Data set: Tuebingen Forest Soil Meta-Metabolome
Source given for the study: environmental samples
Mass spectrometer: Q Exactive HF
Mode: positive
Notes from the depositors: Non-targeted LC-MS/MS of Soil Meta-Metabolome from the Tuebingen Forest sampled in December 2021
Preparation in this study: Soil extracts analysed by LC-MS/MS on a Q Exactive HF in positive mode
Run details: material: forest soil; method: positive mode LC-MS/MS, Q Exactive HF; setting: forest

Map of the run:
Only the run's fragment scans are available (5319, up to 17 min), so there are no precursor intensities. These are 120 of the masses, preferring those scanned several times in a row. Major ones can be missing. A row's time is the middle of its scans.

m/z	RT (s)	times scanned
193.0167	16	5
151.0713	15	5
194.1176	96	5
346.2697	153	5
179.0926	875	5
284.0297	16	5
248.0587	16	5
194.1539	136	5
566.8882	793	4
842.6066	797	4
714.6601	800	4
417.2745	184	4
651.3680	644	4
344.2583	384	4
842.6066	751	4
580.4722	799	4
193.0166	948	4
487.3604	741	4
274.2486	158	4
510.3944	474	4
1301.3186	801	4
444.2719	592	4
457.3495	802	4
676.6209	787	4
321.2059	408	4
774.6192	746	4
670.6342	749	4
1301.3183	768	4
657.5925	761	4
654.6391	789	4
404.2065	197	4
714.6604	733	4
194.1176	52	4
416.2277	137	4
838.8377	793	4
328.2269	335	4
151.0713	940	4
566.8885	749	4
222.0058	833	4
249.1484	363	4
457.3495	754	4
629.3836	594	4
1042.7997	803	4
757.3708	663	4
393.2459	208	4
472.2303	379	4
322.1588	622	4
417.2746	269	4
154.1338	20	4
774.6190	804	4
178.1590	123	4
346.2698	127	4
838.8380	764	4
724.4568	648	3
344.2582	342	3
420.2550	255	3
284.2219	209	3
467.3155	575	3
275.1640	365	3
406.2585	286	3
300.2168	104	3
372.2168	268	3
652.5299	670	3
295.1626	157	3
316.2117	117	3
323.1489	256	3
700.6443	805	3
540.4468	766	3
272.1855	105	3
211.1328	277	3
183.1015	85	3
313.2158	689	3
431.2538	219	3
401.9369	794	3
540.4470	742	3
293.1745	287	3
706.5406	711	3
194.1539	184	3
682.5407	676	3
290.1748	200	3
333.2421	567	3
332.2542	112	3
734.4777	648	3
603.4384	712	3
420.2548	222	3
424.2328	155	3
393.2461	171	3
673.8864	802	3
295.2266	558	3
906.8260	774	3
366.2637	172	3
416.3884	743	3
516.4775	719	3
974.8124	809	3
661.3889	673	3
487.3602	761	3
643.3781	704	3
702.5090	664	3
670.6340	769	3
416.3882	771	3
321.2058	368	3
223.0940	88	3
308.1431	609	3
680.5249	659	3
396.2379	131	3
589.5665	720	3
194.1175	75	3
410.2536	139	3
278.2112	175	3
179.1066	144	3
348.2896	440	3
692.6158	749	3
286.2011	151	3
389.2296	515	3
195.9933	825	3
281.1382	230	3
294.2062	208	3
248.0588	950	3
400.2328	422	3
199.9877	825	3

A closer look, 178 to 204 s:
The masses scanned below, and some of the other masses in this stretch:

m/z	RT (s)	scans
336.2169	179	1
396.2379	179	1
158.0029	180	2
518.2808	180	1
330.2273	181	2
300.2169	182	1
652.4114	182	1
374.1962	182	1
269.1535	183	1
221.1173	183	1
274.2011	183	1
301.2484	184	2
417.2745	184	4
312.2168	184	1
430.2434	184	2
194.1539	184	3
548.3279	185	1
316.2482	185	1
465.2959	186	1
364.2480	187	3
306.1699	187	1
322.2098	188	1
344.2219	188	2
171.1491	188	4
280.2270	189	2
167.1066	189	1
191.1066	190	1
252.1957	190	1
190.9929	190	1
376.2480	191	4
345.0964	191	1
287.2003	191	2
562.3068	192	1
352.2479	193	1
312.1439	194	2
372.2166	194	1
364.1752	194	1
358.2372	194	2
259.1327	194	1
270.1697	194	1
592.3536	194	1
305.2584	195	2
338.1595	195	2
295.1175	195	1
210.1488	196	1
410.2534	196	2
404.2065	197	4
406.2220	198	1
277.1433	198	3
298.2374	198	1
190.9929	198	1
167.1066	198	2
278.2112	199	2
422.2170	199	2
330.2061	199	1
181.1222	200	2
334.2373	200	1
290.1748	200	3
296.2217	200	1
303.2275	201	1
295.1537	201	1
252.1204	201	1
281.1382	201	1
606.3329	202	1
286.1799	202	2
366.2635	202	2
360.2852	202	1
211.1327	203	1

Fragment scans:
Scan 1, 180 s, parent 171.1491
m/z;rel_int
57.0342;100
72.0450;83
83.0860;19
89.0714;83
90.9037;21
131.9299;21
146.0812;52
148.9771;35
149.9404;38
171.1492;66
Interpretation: C9H19N2O+; most likely C9H18N2O as [M+H]+. No structure assigned.
Assigned peaks: m/z 57.0342 C3H5O+; m/z 72.0450 C3H6NO+ (loss of C6H13N); m/z 83.0860 C6H11+ (loss of C3H8N2O); m/z 89.0714 C3H9N2O+ (loss of C6H10); m/z 171.1492 C9H19N2O+ (precursor)

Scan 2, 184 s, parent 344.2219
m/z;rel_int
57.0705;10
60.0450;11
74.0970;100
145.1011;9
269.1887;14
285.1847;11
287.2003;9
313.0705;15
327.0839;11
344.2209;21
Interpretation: Tentative composition C21H30NO3+.
Assigned peaks: m/z 57.0705 C4H9+; m/z 60.0450 C2H6NO+; m/z 74.0970 C4H12N+; m/z 285.1847 C19H25O2+ (loss of C2H5NO); m/z 287.2003 C19H27O2+ (loss of C2H3NO); m/z 344.2209 C21H30NO3+ (precursor)

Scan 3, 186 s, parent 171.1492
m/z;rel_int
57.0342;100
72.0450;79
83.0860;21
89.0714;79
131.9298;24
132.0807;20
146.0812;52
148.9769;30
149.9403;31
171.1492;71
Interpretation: C9H19N2O+; most likely C9H18N2O as [M+H]+. No structure assigned.
Assigned peaks: m/z 57.0342 C3H5O+; m/z 72.0450 C3H6NO+ (loss of C6H13N); m/z 83.0860 C6H11+ (loss of C3H8N2O); m/z 89.0714 C3H9N2O+ (loss of C6H10); m/z 171.1492 C9H19N2O+ (precursor)

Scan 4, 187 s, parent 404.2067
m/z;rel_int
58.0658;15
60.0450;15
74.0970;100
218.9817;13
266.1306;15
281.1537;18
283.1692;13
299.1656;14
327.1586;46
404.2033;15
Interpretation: Tentative composition C22H30NO6+.
Assigned peaks: m/z 58.0658 C3H8N+; m/z 60.0450 C2H6NO+; m/z 74.0970 C4H12N+; m/z 266.1306 C18H18O2+•; m/z 281.1537 C19H21O2+; m/z 283.1692 C19H23O2+; m/z 299.1656 C19H23O3+; m/z 404.2033 C22H30NO6+ (precursor)

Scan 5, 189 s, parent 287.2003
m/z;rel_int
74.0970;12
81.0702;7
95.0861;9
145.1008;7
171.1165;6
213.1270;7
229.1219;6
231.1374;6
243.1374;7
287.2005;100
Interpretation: Composition C19H27O2+; not identified further.
Assigned peaks: m/z 81.0702 C6H9+; m/z 95.0861 C7H11+; m/z 171.1165 C13H15+; m/z 213.1270 C15H17O+ (loss of C4H10O); m/z 229.1219 C15H17O2+ (loss of C4H10); m/z 231.1374 C15H19O2+ (loss of C4H8); m/z 243.1374 C16H19O2+ (loss of C3H8); m/z 287.2005 C19H27O2+ (precursor)

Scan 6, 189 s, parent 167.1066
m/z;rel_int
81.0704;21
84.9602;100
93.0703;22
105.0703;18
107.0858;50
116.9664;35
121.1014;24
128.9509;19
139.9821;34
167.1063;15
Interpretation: C10H15O2+; most likely C10H14O2 as [M+H]+. No structure assigned.
Assigned peaks: m/z 81.0704 C6H9+ (loss of C4H6O2); m/z 93.0703 C7H9+ (loss of C3H6O2); m/z 105.0703 C8H9+ (loss of C2H6O2); m/z 107.0858 C8H11+ (loss of C2H4O2); m/z 167.1063 C10H15O2+ (precursor)

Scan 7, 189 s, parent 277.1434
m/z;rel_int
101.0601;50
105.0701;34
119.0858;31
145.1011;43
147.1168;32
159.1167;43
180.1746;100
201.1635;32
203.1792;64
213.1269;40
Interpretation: Tentative composition C16H21O4+.
Assigned peaks: m/z 101.0601 C5H9O2+; m/z 105.0701 C8H9+; m/z 119.0858 C9H11+; m/z 213.1269 C15H17O+ (loss of CH2O2 + H2O)

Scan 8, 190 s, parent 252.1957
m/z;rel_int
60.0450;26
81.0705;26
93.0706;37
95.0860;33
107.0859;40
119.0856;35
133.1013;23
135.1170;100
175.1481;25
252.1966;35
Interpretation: Composition C15H26NO2+; not identified further.
Assigned peaks: m/z 81.0705 C6H9+; m/z 93.0706 C7H9+; m/z 95.0860 C7H11+; m/z 107.0859 C8H11+; m/z 119.0856 C9H11+; m/z 175.1481 C13H19+ (loss of C2H7NO2); m/z 252.1966 C15H26NO2+ (precursor)

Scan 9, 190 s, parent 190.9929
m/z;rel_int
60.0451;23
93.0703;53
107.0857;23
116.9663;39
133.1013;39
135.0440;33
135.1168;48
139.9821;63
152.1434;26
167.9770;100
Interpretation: Likely inorganic or metal-containing ion. A better scan would help confirm this.

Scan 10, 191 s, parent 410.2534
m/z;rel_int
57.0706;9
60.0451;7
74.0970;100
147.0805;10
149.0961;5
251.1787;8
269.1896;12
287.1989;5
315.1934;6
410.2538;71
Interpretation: Composition C22H36NO6+; not identified further.
Assigned peaks: m/z 57.0706 C4H9+; m/z 60.0451 C2H6NO+; m/z 74.0970 C4H12N+; m/z 147.0805 C10H11O+; m/z 269.1896 C19H25O+; m/z 410.2538 C22H36NO6+ (precursor)

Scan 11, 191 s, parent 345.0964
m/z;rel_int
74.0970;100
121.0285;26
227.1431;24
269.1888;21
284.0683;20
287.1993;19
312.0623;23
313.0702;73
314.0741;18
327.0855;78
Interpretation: Tentative composition C18H17O7+.

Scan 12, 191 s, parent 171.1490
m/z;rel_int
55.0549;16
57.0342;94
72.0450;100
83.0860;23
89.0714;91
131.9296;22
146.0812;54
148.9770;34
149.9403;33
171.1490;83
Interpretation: C9H19N2O+; most likely C9H18N2O as [M+H]+. No structure assigned.
Assigned peaks: m/z 55.0549 C4H7+; m/z 57.0342 C3H5O+; m/z 72.0450 C3H6NO+ (loss of C6H13N); m/z 83.0860 C6H11+ (loss of C3H8N2O); m/z 89.0714 C3H9N2O+ (loss of C6H10); m/z 171.1490 C9H19N2O+ (precursor)

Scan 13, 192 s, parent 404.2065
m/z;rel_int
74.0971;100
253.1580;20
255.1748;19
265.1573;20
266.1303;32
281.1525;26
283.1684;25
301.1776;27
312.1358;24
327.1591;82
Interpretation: Tentative composition C22H30NO6+.
Assigned peaks: m/z 74.0971 C4H12N+; m/z 255.1748 C18H23O+; m/z 266.1303 C18H18O2+•; m/z 312.1358 C19H20O4+•; m/z 327.1591 C20H23O4+ (loss of C2H7NO2)

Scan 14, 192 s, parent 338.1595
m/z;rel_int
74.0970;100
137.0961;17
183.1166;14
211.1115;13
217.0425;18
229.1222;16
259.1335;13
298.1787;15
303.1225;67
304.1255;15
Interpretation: Composition C17H24NO6+; not identified further.
Assigned peaks: m/z 137.0961 C9H13O+; m/z 183.1166 C14H15+; m/z 211.1115 C15H15O+; m/z 229.1222 C15H17O2+; m/z 259.1335 C16H19O3+ (loss of CH5NO3); m/z 303.1225 C17H19O5+ (loss of H2O + NH3)

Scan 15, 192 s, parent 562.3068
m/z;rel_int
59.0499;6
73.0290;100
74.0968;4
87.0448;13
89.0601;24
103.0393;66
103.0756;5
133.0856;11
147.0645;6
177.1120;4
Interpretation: C23H48NO14+; most likely C23H44O14 as [M+NH4]+. No structure assigned. Class: Carboxylic acids and derivatives.
Candidates for C23H44O14 [M+NH4]+, with the chance of each: 0.15 O=COCCOCCOCCOCCOCCOCCOCCOCCOCCOCCOCC(=O)O (in silico); 0.06 COC(=O)COCCOCCOCCOCCOCCOCCOCCOCCOCCOCC(=O)O; 0.79 none of these
Assigned peaks: m/z 59.0499 C3H7O+; m/z 73.0290 C3H5O2+; m/z 87.0448 C4H7O2+; m/z 89.0601 C4H9O2+; m/z 103.0393 C4H7O3+; m/z 103.0756 C5H11O2+; m/z 147.0645 C6H11O4+

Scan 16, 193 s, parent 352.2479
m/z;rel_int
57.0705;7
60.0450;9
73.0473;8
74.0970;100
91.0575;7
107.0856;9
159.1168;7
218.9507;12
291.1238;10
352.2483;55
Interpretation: Tentative composition C20H34NO4+.
Assigned peaks: m/z 57.0705 C4H9+; m/z 60.0450 C2H6NO+; m/z 74.0970 C4H12N+; m/z 107.0856 C8H11+; m/z 352.2483 C20H34NO4+ (precursor)

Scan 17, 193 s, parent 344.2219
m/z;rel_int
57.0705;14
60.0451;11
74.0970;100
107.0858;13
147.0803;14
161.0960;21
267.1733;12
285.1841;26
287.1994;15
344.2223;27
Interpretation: Tentative composition C21H30NO3+.
Assigned peaks: m/z 57.0705 C4H9+; m/z 60.0451 C2H6NO+; m/z 74.0970 C4H12N+; m/z 107.0858 C8H11+; m/z 147.0803 C10H11O+; m/z 161.0960 C11H13O+; m/z 344.2223 C21H30NO3+ (precursor)

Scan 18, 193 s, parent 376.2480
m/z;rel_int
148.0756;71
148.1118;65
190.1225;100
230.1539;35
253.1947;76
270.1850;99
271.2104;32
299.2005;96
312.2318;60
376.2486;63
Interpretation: Composition C22H34NO4+; not identified further. A better scan would help confirm this.
Assigned peaks: m/z 148.0756 C9H10NO+; m/z 148.1118 C10H14N+; m/z 190.1225 C12H16NO+; m/z 230.1539 C15H20NO+; m/z 253.1947 C19H25+; m/z 270.1850 C18H24NO+; m/z 299.2005 C20H27O2+ (loss of C2H7NO2); m/z 312.2318 C21H30NO+ (loss of CH2O2 + H2O); m/z 376.2486 C22H34NO4+ (precursor)

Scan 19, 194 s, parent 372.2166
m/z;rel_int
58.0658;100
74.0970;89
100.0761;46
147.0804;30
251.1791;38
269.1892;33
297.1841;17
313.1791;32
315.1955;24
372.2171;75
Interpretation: Composition C22H30NO4+; not identified further.
Assigned peaks: m/z 58.0658 C3H8N+; m/z 74.0970 C4H12N+; m/z 100.0761 C5H10NO+; m/z 147.0804 C10H11O+; m/z 251.1791 C19H23+; m/z 315.1955 C20H27O3+ (loss of C2H3NO); m/z 372.2171 C22H30NO4+ (precursor)

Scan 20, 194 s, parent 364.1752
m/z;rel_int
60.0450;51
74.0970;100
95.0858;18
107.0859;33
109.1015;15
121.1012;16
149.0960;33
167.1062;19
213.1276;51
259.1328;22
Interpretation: C19H26NO6+; most likely C19H25NO6 as [M+H]+. No structure assigned.
Assigned peaks: m/z 60.0450 C2H6NO+; m/z 74.0970 C4H12N+; m/z 95.0858 C7H11+; m/z 107.0859 C8H11+; m/z 109.1015 C8H13+; m/z 167.1062 C10H15O2+; m/z 213.1276 C15H17O+; m/z 259.1328 C16H19O3+

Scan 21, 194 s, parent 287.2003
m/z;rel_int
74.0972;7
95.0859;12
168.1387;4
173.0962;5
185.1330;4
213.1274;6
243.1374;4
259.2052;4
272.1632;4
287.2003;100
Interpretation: Tentative composition C19H27O2+.
Candidates for C19H26O2 [M+H]+, with the chance of each: 0.20 Methyldienolone, CC1(O)CCC2C3CCC4=CC(=O)CCC4=C3CCC21C; 0.80 none of these
Assigned peaks: m/z 95.0859 C7H11+; m/z 173.0962 C12H13O+; m/z 185.1330 C14H17+; m/z 213.1274 C15H17O+ (loss of C4H10O); m/z 243.1374 C16H19O2+ (loss of C3H8); m/z 259.2052 C18H27O+ (loss of CO); m/z 287.2003 C19H27O2+ (precursor)

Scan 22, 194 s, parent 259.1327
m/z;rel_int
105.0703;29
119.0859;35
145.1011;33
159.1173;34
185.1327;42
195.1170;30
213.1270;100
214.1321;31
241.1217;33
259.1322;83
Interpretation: Composition C16H19O3+; not identified further.
Assigned peaks: m/z 105.0703 C8H9+; m/z 119.0859 C9H11+; m/z 185.1327 C14H17+ (loss of C2H2O3); m/z 195.1170 C15H15+ (loss of CH2O2 + H2O); m/z 213.1270 C15H17O+ (loss of CH2O2); m/z 241.1217 C16H17O2+ (loss of H2O); m/z 259.1322 C16H19O3+ (precursor)

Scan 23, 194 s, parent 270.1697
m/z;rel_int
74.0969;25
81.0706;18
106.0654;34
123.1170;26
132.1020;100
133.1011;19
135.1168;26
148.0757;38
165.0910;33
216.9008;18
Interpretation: Tentative composition C14H24NO4+.
Assigned peaks: m/z 74.0969 C4H12N+; m/z 81.0706 C6H9+; m/z 106.0654 C7H8N+; m/z 132.1020 C6H14NO2+; m/z 148.0757 C9H10NO+; m/z 165.0910 C10H13O2+

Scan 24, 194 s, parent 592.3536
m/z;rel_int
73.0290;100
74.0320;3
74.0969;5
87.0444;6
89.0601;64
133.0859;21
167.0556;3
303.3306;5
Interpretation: C25H54NO14+; most likely C25H50O14 as [M+NH4]+. No structure assigned. Class: Carboxylic acids and derivatives.
Candidates for C25H50O14 [M+NH4]+, with the chance of each: 0.19 O=COCCOCCOCCOCCOCCOCCOCCOCCOCCOCCOCCOCCO (in silico); 0.05 COC(=O)COCCOCCOCCOCCOCCOCCOCCOCCOCCOCCOCCO; 0.04 O=C(O)CCOCCOCCOCCOCCOCCOCCOCCOCCOCCOCCOCCO; 0.72 none of these
Assigned peaks: m/z 73.0290 C3H5O2+; m/z 87.0444 C4H7O2+; m/z 89.0601 C4H9O2+

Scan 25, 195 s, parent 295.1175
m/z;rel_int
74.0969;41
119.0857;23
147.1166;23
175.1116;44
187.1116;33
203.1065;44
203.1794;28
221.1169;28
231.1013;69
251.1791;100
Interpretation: C15H19O6+; most likely C15H18O6 as [M+H]+. No structure assigned.
Candidates for C15H18O6 [M+H]+, with the chance of each: 0.38 Merrilactone A, CC12OC3C4(C)C(=O)OCC4(C)C4(CC1O)OC(=O)CC324; 0.10 CC1CCC23OC(=O)CC12CC(=O)C1(O)C(=O)OCC13C; 0.52 none of these
Assigned peaks: m/z 119.0857 C9H11+; m/z 175.1116 C12H15O+; m/z 187.1116 C13H15O+; m/z 203.1065 C13H15O2+ (loss of C2H4O4); m/z 221.1169 C13H17O3+ (loss of C2H2O3); m/z 231.1013 C14H15O3+ (loss of CH2O2 + H2O)

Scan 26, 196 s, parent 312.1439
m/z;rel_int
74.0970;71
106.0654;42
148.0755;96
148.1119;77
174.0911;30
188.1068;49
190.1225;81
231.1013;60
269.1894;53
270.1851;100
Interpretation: Comes out with scan 25, and the two masses fit one molecule, C15H18O6, as [M+H]+ there and [M+NH4]+ here. That would make the ion C15H22NO6+.
Assigned peaks: m/z 174.0911 C11H12NO+; m/z 188.1068 C12H14NO+; m/z 190.1225 C12H16NO+; m/z 231.1013 C14H15O3+

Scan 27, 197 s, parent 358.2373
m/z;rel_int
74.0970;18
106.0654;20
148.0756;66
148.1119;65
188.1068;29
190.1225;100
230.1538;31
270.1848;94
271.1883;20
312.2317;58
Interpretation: Tentatively CC(=O)Nc1cc2c(cc1C(C)C)CCC1C(C)(C(=O)O)CCCC21C or a related isomer (C22H31NO3, [M+H]+). Class: Prenol lipids.
Candidates for C22H31NO3 [M+H]+, with the chance of each: 0.18 CC(=O)Nc1cc2c(cc1C(C)C)CCC1C(C)(C(=O)O)CCCC21C; 0.82 none of these
Assigned peaks: m/z 74.0970 C4H12N+; m/z 106.0654 C7H8N+; m/z 148.0756 C9H10NO+; m/z 148.1119 C10H14N+; m/z 188.1068 C12H14NO+; m/z 190.1225 C12H16NO+; m/z 230.1538 C15H20NO+; m/z 270.1848 C18H24NO+ (loss of C4H8O2); m/z 312.2317 C21H30NO+ (loss of CH2O2)

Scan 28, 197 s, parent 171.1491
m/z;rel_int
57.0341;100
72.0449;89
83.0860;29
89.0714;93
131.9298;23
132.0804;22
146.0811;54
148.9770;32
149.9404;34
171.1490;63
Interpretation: C9H19N2O+; most likely C9H18N2O as [M+H]+. No structure assigned.
Assigned peaks: m/z 57.0341 C3H5O+; m/z 72.0449 C3H6NO+ (loss of C6H13N); m/z 83.0860 C6H11+ (loss of C3H8N2O); m/z 89.0714 C3H9N2O+ (loss of C6H10); m/z 171.1490 C9H19N2O+ (precursor)

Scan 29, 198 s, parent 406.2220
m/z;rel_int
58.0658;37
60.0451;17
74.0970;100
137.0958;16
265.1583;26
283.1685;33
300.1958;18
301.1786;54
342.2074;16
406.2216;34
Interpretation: Tentative composition C22H32NO6+.
Assigned peaks: m/z 137.0958 C9H13O+; m/z 265.1583 C19H21O+; m/z 300.1958 C19H26NO2+; m/z 342.2074 C21H28NO3+ (loss of CH2O2 + H2O); m/z 406.2216 C22H32NO6+ (precursor)

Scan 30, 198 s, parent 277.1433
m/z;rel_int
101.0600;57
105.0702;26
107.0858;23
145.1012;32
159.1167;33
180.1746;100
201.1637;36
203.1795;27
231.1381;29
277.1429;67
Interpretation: Tentative composition C16H21O4+.
Assigned peaks: m/z 101.0600 C5H9O2+; m/z 105.0702 C8H9+; m/z 107.0858 C8H11+; m/z 231.1381 C15H19O2+ (loss of CH2O2); m/z 277.1429 C16H21O4+ (precursor)

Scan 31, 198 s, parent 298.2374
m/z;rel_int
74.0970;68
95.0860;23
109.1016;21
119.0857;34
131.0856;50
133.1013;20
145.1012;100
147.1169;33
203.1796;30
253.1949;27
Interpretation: Composition C17H32NO3+; not identified further.
Assigned peaks: m/z 95.0860 C7H11+; m/z 109.1016 C8H13+; m/z 119.0857 C9H11+; m/z 203.1796 C15H23+

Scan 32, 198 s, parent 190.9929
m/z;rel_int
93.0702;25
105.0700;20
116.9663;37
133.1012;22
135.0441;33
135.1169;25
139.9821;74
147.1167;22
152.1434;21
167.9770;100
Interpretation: Likely inorganic or metal-containing ion.

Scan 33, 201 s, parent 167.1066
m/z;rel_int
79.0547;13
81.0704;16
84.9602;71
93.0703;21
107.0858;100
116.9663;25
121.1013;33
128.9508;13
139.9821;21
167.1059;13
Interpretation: C10H15O2+; most likely C10H14O2 as [M+H]+. No structure assigned.
Assigned peaks: m/z 79.0547 C6H7+ (loss of C4H8O2); m/z 81.0704 C6H9+ (loss of C4H6O2); m/z 93.0703 C7H9+ (loss of C3H6O2); m/z 107.0858 C8H11+ (loss of C2H4O2); m/z 167.1059 C10H15O2+ (precursor)

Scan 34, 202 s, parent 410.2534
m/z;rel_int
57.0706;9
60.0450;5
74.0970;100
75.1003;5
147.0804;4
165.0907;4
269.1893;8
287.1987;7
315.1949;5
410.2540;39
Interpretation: Composition C22H36NO6+; not identified further.
Assigned peaks: m/z 57.0706 C4H9+; m/z 60.0450 C2H6NO+; m/z 74.0970 C4H12N+; m/z 147.0804 C10H11O+; m/z 410.2540 C22H36NO6+ (precursor)

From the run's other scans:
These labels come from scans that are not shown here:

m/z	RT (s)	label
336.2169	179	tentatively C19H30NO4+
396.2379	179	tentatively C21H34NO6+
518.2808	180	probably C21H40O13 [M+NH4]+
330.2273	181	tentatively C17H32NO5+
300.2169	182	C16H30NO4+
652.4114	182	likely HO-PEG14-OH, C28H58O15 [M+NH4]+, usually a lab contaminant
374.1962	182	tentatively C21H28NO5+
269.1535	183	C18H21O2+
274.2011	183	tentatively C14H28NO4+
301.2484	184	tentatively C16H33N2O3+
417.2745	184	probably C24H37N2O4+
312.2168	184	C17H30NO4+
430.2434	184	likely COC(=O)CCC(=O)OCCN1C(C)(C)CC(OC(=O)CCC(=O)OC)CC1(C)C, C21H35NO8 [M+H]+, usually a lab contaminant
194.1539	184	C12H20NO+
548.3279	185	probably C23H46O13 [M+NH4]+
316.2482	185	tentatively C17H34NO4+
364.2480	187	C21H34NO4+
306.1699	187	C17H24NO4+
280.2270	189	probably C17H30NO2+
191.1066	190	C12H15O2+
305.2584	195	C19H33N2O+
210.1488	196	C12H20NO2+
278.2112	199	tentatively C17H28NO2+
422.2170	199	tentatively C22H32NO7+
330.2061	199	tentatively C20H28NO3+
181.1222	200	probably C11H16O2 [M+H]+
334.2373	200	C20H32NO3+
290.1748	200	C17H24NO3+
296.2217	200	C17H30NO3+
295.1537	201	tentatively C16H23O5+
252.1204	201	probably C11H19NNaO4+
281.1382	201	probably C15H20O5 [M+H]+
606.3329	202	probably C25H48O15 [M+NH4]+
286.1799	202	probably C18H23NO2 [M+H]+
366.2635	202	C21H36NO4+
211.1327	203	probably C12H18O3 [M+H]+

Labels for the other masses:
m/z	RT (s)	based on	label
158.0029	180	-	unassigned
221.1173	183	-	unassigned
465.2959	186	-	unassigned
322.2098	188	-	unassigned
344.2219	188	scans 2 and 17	tentatively C21H30NO3+
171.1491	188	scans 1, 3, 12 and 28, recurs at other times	probably C9H18N2O [M+H]+ (perhaps background, or a peak's tail)
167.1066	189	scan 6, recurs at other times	probably C10H14O2 [M+H]+ (perhaps background, or a peak's tail)
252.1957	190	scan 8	C15H26NO2+
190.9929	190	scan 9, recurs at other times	probably an inorganic or metal-containing ion (perhaps background, or a peak's tail)
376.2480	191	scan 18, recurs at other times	probably C22H34NO4+ (perhaps background, or a peak's tail)
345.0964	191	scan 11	tentatively C18H17O7+
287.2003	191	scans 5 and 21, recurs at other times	C19H27O2+ (perhaps background, or a peak's tail)
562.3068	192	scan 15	probably C23H44O14 [M+NH4]+
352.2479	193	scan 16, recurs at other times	tentatively C20H34NO4+ (perhaps background, or a peak's tail)
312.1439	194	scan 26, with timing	probably [M+NH4]+ of the molecule that gives 295.1175 (C15H18O6)
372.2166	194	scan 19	C22H30NO4+
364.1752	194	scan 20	probably C19H25NO6 [M+H]+
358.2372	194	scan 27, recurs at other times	tentatively CC(=O)Nc1cc2c(cc1C(C)C)CCC1C(C)(C(=O)O)CCCC21C or an isomer, C22H31NO3 [M+H]+ (perhaps background, or a peak's tail)
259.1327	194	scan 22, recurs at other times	C16H19O3+ (perhaps background, or a peak's tail)
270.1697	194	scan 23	tentatively C14H24NO4+
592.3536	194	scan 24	probably C25H50O14 [M+NH4]+
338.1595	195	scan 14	C17H24NO6+
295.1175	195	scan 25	probably C15H18O6 [M+H]+
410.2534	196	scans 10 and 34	C22H36NO6+
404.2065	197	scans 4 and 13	tentatively C22H30NO6+
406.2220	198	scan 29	tentatively C22H32NO6+
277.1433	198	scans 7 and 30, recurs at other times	tentatively C16H21O4+ (perhaps background, or a peak's tail)
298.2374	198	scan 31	C17H32NO3+
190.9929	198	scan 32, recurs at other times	probably an inorganic or metal-containing ion (perhaps background, or a peak's tail)
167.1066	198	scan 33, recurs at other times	probably C10H14O2 [M+H]+ (perhaps background, or a peak's tail)
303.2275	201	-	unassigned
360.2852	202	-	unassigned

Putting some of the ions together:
- At 195 s, 2 masses probably come from one molecule, C15H18O6: 295.1175 [M+H]+ and 312.1439 [M+NH4]+.